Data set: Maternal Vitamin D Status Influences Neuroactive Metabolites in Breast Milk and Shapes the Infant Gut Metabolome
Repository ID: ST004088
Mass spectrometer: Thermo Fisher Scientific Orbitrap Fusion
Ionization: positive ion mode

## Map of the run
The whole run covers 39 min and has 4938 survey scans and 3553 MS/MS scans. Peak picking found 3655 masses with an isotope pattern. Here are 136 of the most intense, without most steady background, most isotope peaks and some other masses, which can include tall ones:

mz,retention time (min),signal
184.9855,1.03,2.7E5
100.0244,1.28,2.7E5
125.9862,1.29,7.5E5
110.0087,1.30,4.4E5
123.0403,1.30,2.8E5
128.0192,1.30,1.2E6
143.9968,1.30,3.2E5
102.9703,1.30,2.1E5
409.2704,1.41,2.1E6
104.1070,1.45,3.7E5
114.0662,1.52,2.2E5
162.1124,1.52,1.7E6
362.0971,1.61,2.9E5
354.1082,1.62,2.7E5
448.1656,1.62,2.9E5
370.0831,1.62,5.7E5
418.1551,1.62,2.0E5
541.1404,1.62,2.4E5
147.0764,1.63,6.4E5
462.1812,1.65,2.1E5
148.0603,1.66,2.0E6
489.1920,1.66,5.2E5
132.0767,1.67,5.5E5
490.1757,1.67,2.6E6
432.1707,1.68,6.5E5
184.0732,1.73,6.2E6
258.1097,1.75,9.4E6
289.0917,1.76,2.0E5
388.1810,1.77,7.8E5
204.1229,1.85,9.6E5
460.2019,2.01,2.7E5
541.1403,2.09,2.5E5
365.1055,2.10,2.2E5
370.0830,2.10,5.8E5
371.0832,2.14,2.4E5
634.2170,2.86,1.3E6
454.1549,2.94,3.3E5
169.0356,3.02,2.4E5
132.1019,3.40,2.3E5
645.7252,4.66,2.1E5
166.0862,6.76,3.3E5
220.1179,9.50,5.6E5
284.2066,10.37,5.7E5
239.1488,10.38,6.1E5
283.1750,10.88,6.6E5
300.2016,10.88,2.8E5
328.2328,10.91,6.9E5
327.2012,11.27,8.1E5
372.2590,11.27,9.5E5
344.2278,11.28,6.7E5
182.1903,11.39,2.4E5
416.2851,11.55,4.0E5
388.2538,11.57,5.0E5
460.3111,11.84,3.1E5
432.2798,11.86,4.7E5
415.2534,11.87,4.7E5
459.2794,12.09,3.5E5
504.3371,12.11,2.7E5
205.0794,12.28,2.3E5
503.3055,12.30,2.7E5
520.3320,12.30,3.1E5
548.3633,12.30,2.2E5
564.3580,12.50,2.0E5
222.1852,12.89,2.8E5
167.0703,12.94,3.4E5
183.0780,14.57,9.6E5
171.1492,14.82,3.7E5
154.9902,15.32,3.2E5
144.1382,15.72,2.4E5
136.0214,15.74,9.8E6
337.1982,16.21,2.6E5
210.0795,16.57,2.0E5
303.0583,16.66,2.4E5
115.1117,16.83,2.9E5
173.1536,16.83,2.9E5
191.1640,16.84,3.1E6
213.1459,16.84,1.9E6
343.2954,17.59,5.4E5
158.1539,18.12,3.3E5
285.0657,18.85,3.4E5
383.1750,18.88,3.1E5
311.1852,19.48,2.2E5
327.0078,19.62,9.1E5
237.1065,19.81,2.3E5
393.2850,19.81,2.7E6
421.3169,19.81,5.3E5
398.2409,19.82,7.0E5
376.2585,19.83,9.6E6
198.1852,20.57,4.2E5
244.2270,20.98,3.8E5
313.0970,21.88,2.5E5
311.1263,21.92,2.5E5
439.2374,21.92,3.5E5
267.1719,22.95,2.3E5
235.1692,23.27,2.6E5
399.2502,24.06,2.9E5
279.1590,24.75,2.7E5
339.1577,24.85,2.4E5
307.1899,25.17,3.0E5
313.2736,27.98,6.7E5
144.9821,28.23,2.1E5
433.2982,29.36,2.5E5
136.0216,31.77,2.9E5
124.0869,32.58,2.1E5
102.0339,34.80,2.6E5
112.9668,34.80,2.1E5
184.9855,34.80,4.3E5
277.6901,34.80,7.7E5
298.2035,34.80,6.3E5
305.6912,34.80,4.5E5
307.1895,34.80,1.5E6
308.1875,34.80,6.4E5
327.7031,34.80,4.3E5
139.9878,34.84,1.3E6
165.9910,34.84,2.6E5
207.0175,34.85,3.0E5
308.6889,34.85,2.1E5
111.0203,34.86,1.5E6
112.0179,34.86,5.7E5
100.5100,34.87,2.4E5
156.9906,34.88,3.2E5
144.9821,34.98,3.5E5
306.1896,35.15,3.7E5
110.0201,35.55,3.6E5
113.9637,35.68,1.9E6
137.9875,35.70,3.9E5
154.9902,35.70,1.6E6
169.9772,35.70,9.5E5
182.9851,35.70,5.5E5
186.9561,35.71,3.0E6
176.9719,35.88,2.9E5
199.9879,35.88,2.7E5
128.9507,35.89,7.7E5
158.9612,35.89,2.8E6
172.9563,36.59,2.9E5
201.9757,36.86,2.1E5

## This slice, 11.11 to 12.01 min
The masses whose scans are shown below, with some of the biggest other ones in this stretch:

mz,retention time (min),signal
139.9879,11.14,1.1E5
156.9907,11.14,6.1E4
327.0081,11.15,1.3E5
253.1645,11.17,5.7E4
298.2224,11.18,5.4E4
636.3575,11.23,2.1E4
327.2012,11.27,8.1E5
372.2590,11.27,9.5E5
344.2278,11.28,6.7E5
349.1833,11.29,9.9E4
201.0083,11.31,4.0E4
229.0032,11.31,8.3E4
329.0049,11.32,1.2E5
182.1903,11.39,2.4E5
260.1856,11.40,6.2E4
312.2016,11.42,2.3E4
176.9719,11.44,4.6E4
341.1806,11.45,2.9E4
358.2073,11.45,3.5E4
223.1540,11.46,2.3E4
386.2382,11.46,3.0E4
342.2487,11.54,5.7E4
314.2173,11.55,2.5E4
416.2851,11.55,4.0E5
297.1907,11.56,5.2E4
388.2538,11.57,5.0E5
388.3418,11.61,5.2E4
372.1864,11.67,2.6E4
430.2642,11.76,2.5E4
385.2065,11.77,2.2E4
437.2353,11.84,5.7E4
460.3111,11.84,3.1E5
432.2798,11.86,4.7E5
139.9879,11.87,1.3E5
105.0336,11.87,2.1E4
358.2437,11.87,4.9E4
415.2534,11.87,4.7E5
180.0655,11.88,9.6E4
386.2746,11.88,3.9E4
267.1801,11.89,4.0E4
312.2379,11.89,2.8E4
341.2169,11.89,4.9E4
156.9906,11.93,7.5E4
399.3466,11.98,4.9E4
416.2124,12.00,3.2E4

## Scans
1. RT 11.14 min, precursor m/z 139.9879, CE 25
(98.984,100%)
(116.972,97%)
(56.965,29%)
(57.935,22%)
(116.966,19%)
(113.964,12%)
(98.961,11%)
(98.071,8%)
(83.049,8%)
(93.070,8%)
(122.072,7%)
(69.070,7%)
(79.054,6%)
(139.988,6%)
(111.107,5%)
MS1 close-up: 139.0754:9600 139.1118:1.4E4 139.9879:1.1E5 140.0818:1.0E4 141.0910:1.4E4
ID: Reads as inorganic or metal-containing ion. Estimated probability 0.80.

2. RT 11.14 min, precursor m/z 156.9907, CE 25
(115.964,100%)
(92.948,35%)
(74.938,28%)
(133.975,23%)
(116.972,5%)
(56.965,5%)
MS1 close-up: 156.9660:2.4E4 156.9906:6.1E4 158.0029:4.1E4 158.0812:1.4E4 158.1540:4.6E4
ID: Reads as inorganic or metal-containing ion. Estimated probability 0.80.

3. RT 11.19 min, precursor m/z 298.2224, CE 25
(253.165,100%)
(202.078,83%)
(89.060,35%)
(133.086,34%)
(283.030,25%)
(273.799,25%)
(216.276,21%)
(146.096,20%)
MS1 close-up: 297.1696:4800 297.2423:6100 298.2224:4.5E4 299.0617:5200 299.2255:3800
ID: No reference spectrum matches. No formula scored well. Precursor loses C2H7N to 253.165. Low-mass fragments fit 89.060 C4H9O2+. Often a marker: 89.060 (polyethylene glycol unit); isomers are possible.

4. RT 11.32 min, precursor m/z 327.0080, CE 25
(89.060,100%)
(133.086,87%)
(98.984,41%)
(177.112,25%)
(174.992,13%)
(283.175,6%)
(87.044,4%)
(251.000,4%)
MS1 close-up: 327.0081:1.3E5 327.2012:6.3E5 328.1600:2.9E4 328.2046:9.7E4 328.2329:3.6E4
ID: Composition C9H19Cl3O4P+; not identified further. A better scan would help confirm this. The spectrum may be mixed.

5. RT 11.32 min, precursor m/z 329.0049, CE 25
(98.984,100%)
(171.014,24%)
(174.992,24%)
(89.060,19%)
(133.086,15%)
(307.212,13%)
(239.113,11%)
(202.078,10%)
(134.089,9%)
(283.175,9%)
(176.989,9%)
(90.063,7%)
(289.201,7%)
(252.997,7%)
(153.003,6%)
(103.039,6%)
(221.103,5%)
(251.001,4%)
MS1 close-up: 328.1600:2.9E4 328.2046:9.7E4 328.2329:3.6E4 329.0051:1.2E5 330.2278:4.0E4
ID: Ion formula probably C9H19Cl3O4P+. The selected precursor is its M+2 isotope peak.

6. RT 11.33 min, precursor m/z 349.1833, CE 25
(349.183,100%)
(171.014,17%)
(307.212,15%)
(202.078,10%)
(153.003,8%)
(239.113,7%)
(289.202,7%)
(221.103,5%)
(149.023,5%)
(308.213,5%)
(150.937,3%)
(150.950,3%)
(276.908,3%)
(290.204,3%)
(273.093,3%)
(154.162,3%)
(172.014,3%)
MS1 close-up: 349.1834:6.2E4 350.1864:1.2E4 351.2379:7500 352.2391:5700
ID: Composition C14H30NaO8+; not identified further. Another ion of the same compound would help confirm this.

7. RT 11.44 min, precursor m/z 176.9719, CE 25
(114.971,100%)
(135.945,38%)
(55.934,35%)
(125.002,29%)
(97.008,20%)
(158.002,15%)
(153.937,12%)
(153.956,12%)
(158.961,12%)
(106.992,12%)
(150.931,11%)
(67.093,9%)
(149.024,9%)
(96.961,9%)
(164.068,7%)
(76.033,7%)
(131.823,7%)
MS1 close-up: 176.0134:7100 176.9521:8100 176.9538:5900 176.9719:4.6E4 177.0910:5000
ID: Reads as inorganic or metal-containing ion. Estimated probability 0.80.

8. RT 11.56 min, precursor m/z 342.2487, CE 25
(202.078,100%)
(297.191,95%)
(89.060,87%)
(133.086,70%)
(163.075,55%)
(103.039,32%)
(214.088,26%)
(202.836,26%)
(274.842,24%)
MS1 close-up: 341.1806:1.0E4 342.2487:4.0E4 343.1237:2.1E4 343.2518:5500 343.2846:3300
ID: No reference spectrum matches. No formula scored well. Precursor loses C2H7N to 297.191. Low-mass fragments fit 133.086 C6H13O3+, 103.039 C4H7O3+, 89.060 C4H9O2+. Often a marker: 133.086 (polyethylene glycol unit), 89.060 (polyethylene glycol unit); isomers are possible.

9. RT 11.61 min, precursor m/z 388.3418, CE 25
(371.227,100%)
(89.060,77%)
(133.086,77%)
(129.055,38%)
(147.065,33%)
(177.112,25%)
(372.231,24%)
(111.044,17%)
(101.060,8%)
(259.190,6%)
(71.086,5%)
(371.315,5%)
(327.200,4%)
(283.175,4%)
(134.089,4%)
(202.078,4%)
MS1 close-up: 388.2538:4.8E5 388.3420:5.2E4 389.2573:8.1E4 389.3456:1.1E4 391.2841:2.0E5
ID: Assigned product ions: 259.190 C14H27O4+, 147.065 C6H11O4+, 129.055 C6H9O3+, 111.044 C6H7O2+, 101.060 C5H9O2+, 71.086 C5H11+. Composition C22H46NO4+; not identified further. Estimated probability 0.93. Likely class: Fatty Acyls. The spectrum may be mixed.

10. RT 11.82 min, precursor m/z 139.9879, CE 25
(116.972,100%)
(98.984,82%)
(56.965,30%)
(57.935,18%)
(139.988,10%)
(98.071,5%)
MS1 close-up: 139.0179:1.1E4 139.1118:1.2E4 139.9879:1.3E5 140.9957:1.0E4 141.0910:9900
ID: Reads as inorganic or metal-containing ion. Estimated probability 0.80.

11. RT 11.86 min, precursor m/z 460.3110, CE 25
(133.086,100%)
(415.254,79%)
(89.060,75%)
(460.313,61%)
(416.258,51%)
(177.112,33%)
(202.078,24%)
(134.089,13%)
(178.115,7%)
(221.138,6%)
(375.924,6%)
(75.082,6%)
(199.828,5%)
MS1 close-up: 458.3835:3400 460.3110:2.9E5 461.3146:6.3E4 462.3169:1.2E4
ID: Fragments: 415.254 C18H39O10+, 133.086 C6H13O3+, 89.060 C4H9O2+. Tentatively PEG-10EO, CCOCCOCCOCCOCCOCCOCCOCCOCCOCCO (C20H42O10, [M+NH4]+). Estimated probability 0.52. Likely class: Organooxygen compounds.
Candidates for C20H42O10 [M+NH4]+, with the chance of each:
- PEG-10EO, CCOCCOCCOCCOCCOCCOCCOCCOCCOCCO (0.52)
- not listed (0.48)

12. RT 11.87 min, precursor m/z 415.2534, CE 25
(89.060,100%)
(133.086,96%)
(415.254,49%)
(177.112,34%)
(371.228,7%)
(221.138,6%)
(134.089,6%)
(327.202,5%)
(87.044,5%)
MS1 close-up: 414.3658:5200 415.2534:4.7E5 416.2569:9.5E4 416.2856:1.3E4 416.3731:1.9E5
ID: Appears at about the same time as scan 11, whose fragments include this mass, so it may be a piece broken off in the ion source. From this scan alone: Nonaethylene glycol, C18H38O10, [M+H]+, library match (level 2). SMILES C(CO)OCCOCCOCCOCCOCCOCCOCCOCCO. (Organic oxygen compounds > Organooxygen compounds)

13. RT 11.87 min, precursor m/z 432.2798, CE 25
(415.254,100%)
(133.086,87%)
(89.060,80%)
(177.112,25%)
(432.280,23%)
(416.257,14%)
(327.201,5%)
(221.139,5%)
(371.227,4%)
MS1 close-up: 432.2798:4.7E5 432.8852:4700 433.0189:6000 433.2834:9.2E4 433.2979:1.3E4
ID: Appears at about the same time as scan 12, and together they fit one molecule, C18H38O10, as [M+H]+ there and [M+NH4]+ here. Fragments: 415.254 C18H39O10+, 327.201 C14H31O8+, 221.139 C10H21O5+, 177.112 C8H17O4+, 133.086 C6H13O3+, 89.060 C4H9O2+. [M+NH4]+ of C18H38O10, probably Nonaethylene glycol, OCCOCCOCCOCCOCCOCCOCCOCCOCCO. Estimated probability 0.86. Likely class: Organooxygen compounds.
Candidates for C18H38O10 [M+NH4]+, with the chance of each:
- Nonaethylene glycol, OCCOCCOCCOCCOCCOCCOCCOCCOCCO (0.86)
- not listed (0.14)

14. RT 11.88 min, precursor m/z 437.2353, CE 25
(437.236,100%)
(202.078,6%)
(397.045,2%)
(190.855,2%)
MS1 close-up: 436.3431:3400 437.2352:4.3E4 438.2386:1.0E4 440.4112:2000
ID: Composition C18H38NaO10+; not identified further. Another ion of the same compound would help confirm this.

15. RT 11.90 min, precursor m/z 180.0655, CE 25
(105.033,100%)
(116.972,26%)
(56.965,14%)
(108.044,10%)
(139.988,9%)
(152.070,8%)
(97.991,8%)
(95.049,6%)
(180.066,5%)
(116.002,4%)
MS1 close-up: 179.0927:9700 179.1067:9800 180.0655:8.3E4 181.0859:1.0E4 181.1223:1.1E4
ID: [M+H]+ of C9H9NO3, probably Hippuric acid, O=C(O)CNC(=O)c1ccccc1. Estimated probability 0.85. Likely class: Benzene and substituted derivatives.
Candidates for C9H9NO3 [M+H]+, with the chance of each:
- Hippuric acid, O=C(O)CNC(=O)c1ccccc1 (0.85)
- not listed (0.15)

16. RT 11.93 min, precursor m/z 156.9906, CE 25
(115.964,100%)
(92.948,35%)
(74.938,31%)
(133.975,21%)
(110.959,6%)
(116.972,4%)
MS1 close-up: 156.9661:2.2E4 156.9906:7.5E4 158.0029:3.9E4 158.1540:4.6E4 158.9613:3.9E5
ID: Reads as inorganic or metal-containing ion. Estimated probability 0.80.

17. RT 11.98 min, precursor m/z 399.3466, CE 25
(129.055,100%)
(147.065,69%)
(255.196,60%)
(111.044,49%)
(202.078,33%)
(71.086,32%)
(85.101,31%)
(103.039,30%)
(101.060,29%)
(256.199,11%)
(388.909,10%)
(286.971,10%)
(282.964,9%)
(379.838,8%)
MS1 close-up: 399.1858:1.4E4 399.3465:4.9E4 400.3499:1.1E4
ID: Assigned ions: 147.065 C6H11O4+, 129.055 C6H9O3+. Likely formula C24H46O4 ([M+H]+, ion C24H47O4+). Estimated probability 0.98. Likely class: Fatty Acyls.
Candidates for C24H46O4 [M+H]+, with the chance of each:
- bis(7-methyloctyl) hexanedioate, CC(C)CCCCCCOC(=O)CCCCC(=O)OCCCCCCC(C)C (0.21)
- bis(3,5,5-trimethylhexyl) hexanedioate, CC(CCOC(=O)CCCCC(=O)OCCC(C)CC(C)(C)C)CC(C)(C)C (0.05)
- not listed (0.74)

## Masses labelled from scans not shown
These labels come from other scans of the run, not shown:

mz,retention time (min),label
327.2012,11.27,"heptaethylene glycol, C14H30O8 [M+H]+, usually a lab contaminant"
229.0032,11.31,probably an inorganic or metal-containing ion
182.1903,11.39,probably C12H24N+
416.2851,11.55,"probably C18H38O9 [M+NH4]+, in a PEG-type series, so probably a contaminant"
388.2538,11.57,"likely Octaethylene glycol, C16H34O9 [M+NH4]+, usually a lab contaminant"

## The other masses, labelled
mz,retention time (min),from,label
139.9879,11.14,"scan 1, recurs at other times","probably an inorganic or metal-containing ion (perhaps background, or a peak's tail)"
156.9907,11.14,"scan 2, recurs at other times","probably an inorganic or metal-containing ion (perhaps background, or a peak's tail)"
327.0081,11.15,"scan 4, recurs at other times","probably C9H19Cl3O4P+ (the spectrum may be mixed) (perhaps background, or a peak's tail)"
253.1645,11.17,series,"likely a PEG-type polymer or detergent, in a series with steps of C2H4O"
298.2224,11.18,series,"likely a PEG-type polymer or detergent, in a series with steps of C2H4O"
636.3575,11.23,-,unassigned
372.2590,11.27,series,"likely a PEG-type polymer or detergent, in a series with steps of C2H4O"
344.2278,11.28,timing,"probably [M+NH4]+ of the molecule that gives 327.2012 (heptaethylene glycol), usually a lab contaminant"
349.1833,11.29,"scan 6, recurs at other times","probably C14H30NaO8+ (perhaps background, or a peak's tail)"
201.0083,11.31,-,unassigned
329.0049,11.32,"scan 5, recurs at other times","perhaps an isotope peak of C9H19Cl3O4P+ (perhaps background, or a peak's tail)"
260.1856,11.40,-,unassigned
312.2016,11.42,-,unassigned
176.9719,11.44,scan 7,probably an inorganic or metal-containing ion
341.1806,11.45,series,"likely a PEG-type polymer or detergent, in a series with steps of C2H4O"
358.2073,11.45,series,"likely a PEG-type polymer or detergent, in a series with steps of C2H4O"
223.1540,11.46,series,"likely a PEG-type polymer or detergent, in a series with steps of C2H4O"
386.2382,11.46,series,"likely a PEG-type polymer or detergent, in a series with steps of C2H4O"
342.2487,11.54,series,"likely a PEG-type polymer or detergent, in a series with steps of C2H4O"
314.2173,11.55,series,"likely a PEG-type polymer or detergent, in a series with steps of C2H4O"
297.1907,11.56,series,"likely a PEG-type polymer or detergent, in a series with steps of C2H4O"
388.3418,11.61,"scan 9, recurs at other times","C22H46NO4+ (the spectrum may be mixed) (perhaps background, or a peak's tail)"
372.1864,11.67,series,"likely a PEG-type polymer or detergent, in a series with steps of C2H4O"
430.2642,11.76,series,"likely a PEG-type polymer or detergent, in a series with steps of C2H4O"
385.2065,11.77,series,"likely a PEG-type polymer or detergent, in a series with steps of C2H4O"
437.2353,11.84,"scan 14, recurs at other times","probably C18H38NaO10+ (perhaps background, or a peak's tail)"
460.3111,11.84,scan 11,"tentatively PEG-10EO, C20H42O10 [M+NH4]+, usually a lab contaminant"
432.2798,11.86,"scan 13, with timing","probably [M+NH4]+ of the molecule that gives 415.2534 (putatively Nonaethylene glycol), usually a lab contaminant"
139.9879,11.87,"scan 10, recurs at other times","probably an inorganic or metal-containing ion (perhaps background, or a peak's tail)"
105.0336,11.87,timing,probably an in-source fragment of the molecule that gives 180.0655 (likely Hippuric acid)
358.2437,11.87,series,"likely a PEG-type polymer or detergent, in a series with steps of C2H4O"
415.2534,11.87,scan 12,"putatively Nonaethylene glycol, C18H38O10 [M+H]+, usually a lab contaminant"
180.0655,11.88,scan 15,"likely Hippuric acid, C9H9NO3 [M+H]+"
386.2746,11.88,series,"likely a PEG-type polymer or detergent, in a series with steps of C2H4O"
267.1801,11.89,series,"likely a PEG-type polymer or detergent, in a series with steps of C2H4O"
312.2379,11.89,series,"likely a PEG-type polymer or detergent, in a series with steps of C2H4O"
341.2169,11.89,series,"likely a PEG-type polymer or detergent, in a series with steps of C2H4O"
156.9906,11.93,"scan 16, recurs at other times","probably an inorganic or metal-containing ion (perhaps background, or a peak's tail)"
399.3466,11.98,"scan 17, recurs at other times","probably C24H46O4 [M+H]+ (perhaps background, or a peak's tail)"
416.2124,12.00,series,"likely a PEG-type polymer or detergent, in a series with steps of C2H4O"

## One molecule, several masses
- At 11.27 min, 2 masses probably come from one molecule, heptaethylene glycol (C14H30O8), usually a lab contaminant: 327.2012 [M+H]+ and 344.2278 [M+NH4]+.
- At 11.87 min, 2 masses probably come from one molecule, putatively Nonaethylene glycol (C18H38O10), usually a lab contaminant: 415.2534 [M+H]+ and 432.2798 [M+NH4]+.
- At 11.88 min, 2 masses probably come from one molecule, likely Hippuric acid (C9H9NO3): 180.0655 [M+H]+ and 105.0336 fragment.